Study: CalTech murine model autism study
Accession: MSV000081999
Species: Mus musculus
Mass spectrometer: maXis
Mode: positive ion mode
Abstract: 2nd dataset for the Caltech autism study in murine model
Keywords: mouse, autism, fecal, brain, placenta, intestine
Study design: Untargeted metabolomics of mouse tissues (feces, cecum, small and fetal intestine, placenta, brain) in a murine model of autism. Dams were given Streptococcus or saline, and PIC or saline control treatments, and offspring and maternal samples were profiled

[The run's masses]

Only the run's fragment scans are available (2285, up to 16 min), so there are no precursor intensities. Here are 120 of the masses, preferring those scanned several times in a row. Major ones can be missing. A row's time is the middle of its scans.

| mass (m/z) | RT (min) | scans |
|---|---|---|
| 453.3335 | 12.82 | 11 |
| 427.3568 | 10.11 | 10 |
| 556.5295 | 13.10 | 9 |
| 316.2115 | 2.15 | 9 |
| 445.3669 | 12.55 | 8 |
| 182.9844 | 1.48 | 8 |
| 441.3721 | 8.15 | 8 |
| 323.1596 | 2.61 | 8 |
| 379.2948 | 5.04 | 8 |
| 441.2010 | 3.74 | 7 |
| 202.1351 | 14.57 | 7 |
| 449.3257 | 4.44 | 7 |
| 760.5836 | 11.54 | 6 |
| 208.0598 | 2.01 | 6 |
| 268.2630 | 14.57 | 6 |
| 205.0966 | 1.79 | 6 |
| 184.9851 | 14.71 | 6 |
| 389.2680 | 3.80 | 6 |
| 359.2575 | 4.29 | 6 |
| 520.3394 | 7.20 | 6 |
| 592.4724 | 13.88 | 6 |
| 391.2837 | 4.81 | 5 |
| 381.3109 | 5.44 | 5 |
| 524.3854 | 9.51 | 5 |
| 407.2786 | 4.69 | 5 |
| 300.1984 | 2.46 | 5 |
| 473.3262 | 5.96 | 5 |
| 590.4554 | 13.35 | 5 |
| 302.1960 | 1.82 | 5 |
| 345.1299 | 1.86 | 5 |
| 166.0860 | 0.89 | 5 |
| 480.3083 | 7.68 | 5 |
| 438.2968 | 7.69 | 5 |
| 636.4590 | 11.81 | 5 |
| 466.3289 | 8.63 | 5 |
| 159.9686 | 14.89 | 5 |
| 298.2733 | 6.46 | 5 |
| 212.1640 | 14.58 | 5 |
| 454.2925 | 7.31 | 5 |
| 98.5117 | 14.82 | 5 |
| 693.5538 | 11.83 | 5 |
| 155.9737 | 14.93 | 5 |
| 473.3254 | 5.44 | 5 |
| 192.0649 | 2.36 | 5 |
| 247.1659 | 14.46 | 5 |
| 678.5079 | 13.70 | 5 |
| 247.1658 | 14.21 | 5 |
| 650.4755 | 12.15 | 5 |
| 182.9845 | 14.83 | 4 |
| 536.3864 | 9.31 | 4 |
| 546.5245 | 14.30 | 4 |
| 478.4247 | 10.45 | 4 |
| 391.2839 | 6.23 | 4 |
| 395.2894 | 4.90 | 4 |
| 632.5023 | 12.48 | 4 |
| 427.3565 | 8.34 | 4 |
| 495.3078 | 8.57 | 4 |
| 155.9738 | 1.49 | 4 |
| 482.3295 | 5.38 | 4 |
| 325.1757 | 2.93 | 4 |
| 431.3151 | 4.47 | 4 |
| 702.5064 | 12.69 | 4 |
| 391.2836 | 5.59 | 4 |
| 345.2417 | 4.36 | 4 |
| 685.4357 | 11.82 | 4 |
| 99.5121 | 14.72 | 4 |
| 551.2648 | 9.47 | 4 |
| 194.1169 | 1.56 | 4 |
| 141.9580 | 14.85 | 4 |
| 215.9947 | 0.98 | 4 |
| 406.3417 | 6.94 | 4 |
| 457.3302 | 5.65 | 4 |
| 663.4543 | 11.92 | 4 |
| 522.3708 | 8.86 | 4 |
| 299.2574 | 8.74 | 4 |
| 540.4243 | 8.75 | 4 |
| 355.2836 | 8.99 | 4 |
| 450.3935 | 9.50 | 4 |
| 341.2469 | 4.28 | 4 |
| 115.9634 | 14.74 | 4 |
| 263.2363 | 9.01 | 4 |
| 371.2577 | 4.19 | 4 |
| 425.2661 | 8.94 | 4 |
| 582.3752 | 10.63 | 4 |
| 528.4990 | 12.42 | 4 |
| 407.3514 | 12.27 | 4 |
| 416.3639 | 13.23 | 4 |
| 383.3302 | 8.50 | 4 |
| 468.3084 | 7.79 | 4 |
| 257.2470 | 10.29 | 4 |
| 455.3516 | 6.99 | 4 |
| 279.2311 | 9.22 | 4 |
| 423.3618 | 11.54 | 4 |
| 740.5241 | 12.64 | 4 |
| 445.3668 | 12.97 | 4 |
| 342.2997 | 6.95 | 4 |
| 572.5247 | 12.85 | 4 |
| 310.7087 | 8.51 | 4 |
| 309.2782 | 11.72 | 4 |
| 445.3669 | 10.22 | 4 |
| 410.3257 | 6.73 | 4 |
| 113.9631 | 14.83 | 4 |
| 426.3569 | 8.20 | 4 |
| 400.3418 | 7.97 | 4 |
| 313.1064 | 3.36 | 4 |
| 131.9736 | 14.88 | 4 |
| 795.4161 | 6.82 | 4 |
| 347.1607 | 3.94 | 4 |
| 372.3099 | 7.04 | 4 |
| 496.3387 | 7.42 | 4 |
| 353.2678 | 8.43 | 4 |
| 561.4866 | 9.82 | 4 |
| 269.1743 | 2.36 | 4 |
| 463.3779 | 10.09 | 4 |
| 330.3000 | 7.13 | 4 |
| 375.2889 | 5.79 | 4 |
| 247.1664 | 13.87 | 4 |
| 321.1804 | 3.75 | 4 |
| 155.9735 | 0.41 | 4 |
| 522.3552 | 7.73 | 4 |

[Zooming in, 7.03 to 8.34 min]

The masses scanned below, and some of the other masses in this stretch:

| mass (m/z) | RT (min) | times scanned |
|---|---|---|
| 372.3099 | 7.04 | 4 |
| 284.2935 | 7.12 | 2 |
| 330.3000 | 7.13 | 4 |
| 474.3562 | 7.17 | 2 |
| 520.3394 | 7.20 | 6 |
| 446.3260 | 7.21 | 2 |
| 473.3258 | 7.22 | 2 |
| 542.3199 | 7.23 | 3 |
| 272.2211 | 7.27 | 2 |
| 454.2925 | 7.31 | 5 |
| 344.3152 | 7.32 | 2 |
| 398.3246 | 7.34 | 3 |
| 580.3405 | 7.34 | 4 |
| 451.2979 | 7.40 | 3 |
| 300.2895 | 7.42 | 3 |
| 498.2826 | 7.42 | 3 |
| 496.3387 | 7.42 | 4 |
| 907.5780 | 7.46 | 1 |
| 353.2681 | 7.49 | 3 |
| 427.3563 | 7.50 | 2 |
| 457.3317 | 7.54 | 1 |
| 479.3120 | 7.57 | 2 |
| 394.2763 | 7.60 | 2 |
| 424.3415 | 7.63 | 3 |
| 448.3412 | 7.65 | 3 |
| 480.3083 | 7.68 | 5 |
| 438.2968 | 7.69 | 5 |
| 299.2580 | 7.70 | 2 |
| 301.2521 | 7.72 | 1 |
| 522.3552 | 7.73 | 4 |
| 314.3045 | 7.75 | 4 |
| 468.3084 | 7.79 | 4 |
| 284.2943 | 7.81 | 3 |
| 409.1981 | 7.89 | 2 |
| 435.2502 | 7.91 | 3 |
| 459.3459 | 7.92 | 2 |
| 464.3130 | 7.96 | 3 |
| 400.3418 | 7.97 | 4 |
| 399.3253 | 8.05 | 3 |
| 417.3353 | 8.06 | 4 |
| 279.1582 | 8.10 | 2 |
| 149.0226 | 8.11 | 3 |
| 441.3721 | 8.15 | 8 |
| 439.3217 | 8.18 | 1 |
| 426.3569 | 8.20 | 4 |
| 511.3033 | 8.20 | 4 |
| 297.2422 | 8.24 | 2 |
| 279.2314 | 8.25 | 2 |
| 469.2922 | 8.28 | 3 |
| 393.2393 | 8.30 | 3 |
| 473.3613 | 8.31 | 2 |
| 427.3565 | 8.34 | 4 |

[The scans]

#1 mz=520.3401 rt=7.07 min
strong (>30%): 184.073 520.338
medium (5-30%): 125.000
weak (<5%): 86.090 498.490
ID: Tentatively the lipid LPC 18:2 (C26H50NO7P, [M+H]+). A better scan would help confirm this. Confidence 0.55.
Annotated peaks: 520.338 C26H51NO7P+ precursor | 184.073 C5H15NO4P+

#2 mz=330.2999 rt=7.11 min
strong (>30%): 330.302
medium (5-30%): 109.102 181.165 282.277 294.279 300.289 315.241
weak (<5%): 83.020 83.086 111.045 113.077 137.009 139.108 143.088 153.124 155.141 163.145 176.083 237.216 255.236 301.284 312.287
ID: Precursor loses CH2O to 300.289, 2 H2O to 294.279.

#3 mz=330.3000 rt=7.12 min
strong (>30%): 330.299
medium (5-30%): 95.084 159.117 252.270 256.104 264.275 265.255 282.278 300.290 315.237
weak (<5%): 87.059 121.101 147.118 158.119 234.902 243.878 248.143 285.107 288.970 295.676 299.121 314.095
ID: Tentative composition C19H40NO3+.

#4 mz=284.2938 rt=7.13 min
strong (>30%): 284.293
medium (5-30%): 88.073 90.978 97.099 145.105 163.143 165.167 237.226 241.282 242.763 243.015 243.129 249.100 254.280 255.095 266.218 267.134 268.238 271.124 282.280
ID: Tentative composition C18H38NO+.

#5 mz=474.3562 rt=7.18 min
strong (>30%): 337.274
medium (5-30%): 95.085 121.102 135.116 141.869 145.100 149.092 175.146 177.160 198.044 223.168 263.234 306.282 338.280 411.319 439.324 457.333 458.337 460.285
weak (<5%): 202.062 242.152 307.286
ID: Composition C29H48NO4+; not identified further. Confidence 0.93.
Annotated peaks: 337.274 C24H35N+• | 242.152 C16H20NO+ | 223.168 C14H23O2+ | 145.100 C11H13+ | 135.116 C10H15+ | 121.102 C9H13+ | 95.085 C7H11+

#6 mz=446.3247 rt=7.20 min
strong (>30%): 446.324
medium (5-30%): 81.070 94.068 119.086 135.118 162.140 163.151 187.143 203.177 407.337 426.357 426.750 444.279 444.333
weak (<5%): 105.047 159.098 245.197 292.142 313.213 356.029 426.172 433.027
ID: Tentative composition C27H44NO4+.

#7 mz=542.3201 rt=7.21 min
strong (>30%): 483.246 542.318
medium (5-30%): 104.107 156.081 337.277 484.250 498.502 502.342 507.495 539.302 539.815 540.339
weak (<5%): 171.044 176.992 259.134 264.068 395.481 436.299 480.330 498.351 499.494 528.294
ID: Appears at about the same time as scan 1, and together they fit one molecule, C26H50NO7P, as [M+H]+ there and [M+Na]+ here. Tentatively the lipid LPC 18:2 (C26H50NO7P, [M+Na]+). Confidence 0.65.
Annotated peaks: 542.318 C26H50NNaO7P+ precursor | 483.246 C23H41NaO7P+ loss of C3H9N | 176.992 C3H7NaO5P+ | 156.081 C11H10N+ | 104.107 C5H14NO+

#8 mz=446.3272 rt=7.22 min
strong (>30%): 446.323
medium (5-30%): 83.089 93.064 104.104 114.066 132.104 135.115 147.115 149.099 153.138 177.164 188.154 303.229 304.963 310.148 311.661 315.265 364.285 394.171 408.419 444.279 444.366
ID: Tentative composition C27H44NO4+. A better scan would help confirm this. Some main peaks are unassigned, so the spectrum may be mixed.

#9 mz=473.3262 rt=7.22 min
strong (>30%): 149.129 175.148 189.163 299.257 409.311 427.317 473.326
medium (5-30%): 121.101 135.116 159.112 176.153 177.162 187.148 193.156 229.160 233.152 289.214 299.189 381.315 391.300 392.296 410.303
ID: Composition C29H45O5+; not identified further. A better scan would help confirm this.

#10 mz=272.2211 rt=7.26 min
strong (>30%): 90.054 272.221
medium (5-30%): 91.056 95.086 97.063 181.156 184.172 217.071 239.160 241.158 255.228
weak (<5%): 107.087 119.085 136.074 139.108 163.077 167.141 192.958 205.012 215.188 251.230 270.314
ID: C15H30NO3+; most likely C15H29NO3 as [M+H]+. No structure assigned. Confidence 0.99. Likely class: Carboxylic acids and derivatives.
Annotated peaks: 272.221 C15H30NO3+ precursor | 119.085 C9H11+ | 97.063 C6H9O+ loss of C9H21NO2 | 95.086 C7H11+ loss of C8H19NO3 | 90.054 C3H8NO2+ loss of C12H22O
Possible structures for C15H29NO3 [M+H]+ (probability): N-Dodecanoyl-N-methylglycine, CCCCCCCCCCCC(=O)N(C)CC(=O)O (26%) | 2-(dodecanoylamino)propanoic acid, CCCCCCCCCCCC(=O)NC(C)C(=O)O (8%) | 3-(dodecanoylamino)propanoic acid, CCCCCCCCCCCC(=O)NCCC(=O)O (4%) | something else (62%)

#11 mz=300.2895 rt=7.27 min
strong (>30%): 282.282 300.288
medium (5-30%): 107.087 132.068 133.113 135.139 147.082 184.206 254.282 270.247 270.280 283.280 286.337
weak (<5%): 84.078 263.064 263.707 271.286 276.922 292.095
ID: C18H38NO2+; most likely C18H37NO2 as [M+H]+. No structure assigned.

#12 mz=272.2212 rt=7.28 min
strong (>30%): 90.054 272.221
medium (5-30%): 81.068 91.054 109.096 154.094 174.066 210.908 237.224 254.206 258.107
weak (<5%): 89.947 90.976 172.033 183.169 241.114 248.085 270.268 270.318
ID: C15H30NO3+; most likely C15H29NO3 as [M+H]+. No structure assigned. A better scan would help confirm this. Confidence 0.78.
Annotated peaks: 272.221 C15H30NO3+ precursor | 91.054 C7H7+ | 90.054 C3H8NO2+ loss of C12H22O

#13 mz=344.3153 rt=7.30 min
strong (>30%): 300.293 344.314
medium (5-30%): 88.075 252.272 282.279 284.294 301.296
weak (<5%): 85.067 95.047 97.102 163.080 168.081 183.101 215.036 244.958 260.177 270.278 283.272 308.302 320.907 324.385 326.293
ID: Tentative composition C20H42NO3+.

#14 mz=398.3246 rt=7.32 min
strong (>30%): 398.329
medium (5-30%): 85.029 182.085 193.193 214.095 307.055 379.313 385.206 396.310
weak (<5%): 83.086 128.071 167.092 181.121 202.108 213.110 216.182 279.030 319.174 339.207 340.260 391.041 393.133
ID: Fragments with one fitting formula: 167.092 C7H11N4O+, 85.029 C4H5O2+.

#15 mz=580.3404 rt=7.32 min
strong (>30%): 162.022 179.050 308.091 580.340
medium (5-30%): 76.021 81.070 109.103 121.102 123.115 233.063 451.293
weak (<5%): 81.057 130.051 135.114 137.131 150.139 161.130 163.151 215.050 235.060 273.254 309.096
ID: [M+H]+ of C30H49N3O6S; a weak lead is CC(C)=CCCC(C)=CCCC(C)=CCCC(C)=CCSCC(NC(=O)CCC(N)C(=O)O)C(=O)NCC(=O)O or something close to it. Confidence 0.61. Likely class: Carboxylic acids and derivatives.
Annotated peaks: 580.340 C30H50N3O6S+ precursor | 451.293 C28H39N2O3+ | 308.091 C18H14NO4+ | 235.060 C12H11O5+ | 233.063 C13H13O2S+ | 179.050 C8H9N3S+• | 137.131 C10H17+ | 81.070 C6H9+ | 76.021 C2H6NS+

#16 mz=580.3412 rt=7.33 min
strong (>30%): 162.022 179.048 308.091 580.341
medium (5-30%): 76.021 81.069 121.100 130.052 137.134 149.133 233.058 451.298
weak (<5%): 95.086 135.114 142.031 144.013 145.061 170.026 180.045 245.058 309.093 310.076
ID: [M+H]+ of C30H49N3O6S; a weak lead is CC(C)=CCCC(C)=CCCC(C)=CCCC(C)=CCSCC(NC(=O)CCC(N)C(=O)O)C(=O)NCC(=O)O or something close to it. Confidence 0.65. Likely class: Carboxylic acids and derivatives.
Annotated peaks: 580.341 C30H50N3O6S+ precursor | 451.298 C25H43N2O3S+ loss of C5H7NO3 | 308.091 C18H14NO4+ | 170.026 C7H8NO2S+ | 162.022 C5H8NO3S+ | 145.061 C5H9N2O3+ | 142.031 C6H8NOS+ | 121.100 C9H13+ | 95.086 C7H11+ | 81.069 C6H9+ | 76.021 C2H6NS+

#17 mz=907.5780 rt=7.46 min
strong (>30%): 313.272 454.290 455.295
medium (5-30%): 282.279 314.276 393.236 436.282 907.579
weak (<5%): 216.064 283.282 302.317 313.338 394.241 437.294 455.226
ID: Composition C42H89N2O14P2+; not identified further. Confidence 1.00. Likely class: Glycerophospholipids.
Annotated peaks: 907.579 C42H89N2O14P2+ precursor | 454.290 C21H45NO7P+ | 436.282 C28H38NO3+ | 393.236 C21H33N2O5+ | 313.272 C19H37O3+ | 282.279 C18H36NO+ | 216.064 C12H10NO3+

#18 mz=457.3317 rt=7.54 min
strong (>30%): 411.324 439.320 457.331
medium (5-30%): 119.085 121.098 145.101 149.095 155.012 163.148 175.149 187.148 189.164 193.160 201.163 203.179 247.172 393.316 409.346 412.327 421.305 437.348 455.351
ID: C29H45O4+; most likely C29H44O4 as [M+H]+. No structure assigned.

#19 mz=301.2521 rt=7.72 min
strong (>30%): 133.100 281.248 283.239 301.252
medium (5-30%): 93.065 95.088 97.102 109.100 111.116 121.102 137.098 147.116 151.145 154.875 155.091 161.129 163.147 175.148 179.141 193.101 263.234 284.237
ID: Tentative composition C21H33O+.

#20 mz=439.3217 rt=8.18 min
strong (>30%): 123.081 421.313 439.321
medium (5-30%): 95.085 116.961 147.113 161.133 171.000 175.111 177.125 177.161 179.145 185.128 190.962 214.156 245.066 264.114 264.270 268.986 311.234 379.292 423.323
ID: Fragments with one fitting formula: 95.085 C7H11+.

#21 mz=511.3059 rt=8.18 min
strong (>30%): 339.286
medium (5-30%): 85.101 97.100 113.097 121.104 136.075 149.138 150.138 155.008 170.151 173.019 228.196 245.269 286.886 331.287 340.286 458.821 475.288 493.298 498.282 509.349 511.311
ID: Tentative composition C32H39N4O2+.

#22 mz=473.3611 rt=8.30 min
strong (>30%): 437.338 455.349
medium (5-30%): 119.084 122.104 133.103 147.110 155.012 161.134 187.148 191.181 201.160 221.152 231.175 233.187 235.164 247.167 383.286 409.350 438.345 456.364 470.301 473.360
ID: Composition C30H49O4+; not identified further. Confidence 1.00.
Annotated peaks: 473.360 C30H49O4+ precursor | 455.349 C30H47O3+ loss of H2O | 437.338 C30H45O2+ loss of 2 H2O | 247.167 C16H23O2+ | 221.152 C14H21O2+ | 187.148 C14H19+ | 119.084 C9H11+
Possible structures for C30H48O4 [M+H]+ (probability): Echinocystic acid, CC1(C)CCC2(C(=O)O)C(O)CC3(C)C(=CCC4C5(C)CCC(O)C(C)(C)C5CCC43C)C2C1 (26%) | oleanderolide, CC1(C)CCC23CCC4(C)C5(C)CCC6C(C)(C)C(O)CCC6(C)C5CC(O)C4(OC2=O)C3C1 (5%) | something else (69%)

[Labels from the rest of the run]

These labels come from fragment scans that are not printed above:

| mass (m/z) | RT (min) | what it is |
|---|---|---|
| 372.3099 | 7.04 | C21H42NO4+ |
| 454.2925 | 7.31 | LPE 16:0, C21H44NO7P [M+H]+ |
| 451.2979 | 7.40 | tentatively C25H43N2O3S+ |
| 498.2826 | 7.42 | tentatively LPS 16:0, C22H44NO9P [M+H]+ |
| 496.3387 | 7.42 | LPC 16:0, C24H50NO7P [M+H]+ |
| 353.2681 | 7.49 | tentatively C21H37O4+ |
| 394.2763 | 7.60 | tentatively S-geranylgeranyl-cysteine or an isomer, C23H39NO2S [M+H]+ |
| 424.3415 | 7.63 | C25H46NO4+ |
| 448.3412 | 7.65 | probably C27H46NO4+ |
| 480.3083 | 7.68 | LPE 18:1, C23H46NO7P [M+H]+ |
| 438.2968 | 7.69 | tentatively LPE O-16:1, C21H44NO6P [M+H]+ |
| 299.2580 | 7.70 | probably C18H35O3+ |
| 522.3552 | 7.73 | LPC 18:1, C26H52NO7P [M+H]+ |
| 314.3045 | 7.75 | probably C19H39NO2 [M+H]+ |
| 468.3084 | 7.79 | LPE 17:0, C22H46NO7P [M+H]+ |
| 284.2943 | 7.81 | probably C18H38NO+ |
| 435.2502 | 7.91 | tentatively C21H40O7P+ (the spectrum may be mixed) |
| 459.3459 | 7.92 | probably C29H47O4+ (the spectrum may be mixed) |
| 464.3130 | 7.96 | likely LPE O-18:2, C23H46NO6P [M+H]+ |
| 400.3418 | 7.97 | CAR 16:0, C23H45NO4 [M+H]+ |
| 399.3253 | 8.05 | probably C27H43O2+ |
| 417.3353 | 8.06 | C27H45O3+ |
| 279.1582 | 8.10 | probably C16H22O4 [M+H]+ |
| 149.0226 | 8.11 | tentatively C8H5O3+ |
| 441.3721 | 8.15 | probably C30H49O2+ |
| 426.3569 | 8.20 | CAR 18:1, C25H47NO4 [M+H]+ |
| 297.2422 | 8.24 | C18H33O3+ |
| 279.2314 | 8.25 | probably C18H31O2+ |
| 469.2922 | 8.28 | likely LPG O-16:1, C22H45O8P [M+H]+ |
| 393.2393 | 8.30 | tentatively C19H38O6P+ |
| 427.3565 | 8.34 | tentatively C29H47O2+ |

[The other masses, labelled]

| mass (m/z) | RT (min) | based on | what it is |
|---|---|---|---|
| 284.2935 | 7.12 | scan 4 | tentatively C18H38NO+ |
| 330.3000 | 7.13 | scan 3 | tentatively C19H40NO3+ |
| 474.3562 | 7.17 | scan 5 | C29H48NO4+ |
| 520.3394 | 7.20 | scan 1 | tentatively LPC 18:2, C26H50NO7P [M+H]+ |
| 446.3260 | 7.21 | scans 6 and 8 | tentatively C27H44NO4+ |
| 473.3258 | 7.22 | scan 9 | probably C29H45O5+ |
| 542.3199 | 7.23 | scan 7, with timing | probably [M+Na]+ of the molecule that gives 520.3394 (tentatively LPC 18:2) |
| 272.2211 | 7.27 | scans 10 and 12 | probably C15H29NO3 [M+H]+ |
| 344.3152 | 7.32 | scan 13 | tentatively C20H42NO3+ |
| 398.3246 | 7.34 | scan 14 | no label |
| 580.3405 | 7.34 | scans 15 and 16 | tentatively CC(C)=CCCC(C)=CCCC(C)=CCCC(C)=CCSCC(NC(=O)CCC(N)C(=O)O)C(=O)NCC(=O)O or an isomer, C30H49N3O6S [M+H]+ |
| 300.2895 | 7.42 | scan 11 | probably C18H37NO2 [M+H]+ |
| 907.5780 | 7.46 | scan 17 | C42H89N2O14P2+ |
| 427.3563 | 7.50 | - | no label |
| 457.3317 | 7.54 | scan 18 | probably C29H44O4 [M+H]+ |
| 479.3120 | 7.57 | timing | probably [M+Na]+ of the molecule that gives 457.3317 (C29H44O4) |
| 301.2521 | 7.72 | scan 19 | tentatively C21H33O+ |
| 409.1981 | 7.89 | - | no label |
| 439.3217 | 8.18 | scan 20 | no label |
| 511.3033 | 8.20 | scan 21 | tentatively C32H39N4O2+ |
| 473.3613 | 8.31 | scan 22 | C30H49O4+ |

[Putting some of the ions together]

- At 7.20 min, 2 masses probably come from one molecule, tentatively LPC 18:2 (C26H50NO7P): 520.3394 [M+H]+ and 542.3199 [M+Na]+.
- At 7.54 min, 2 masses probably come from one molecule, C29H44O4: 457.3317 [M+H]+ and 479.3120 [M+Na]+.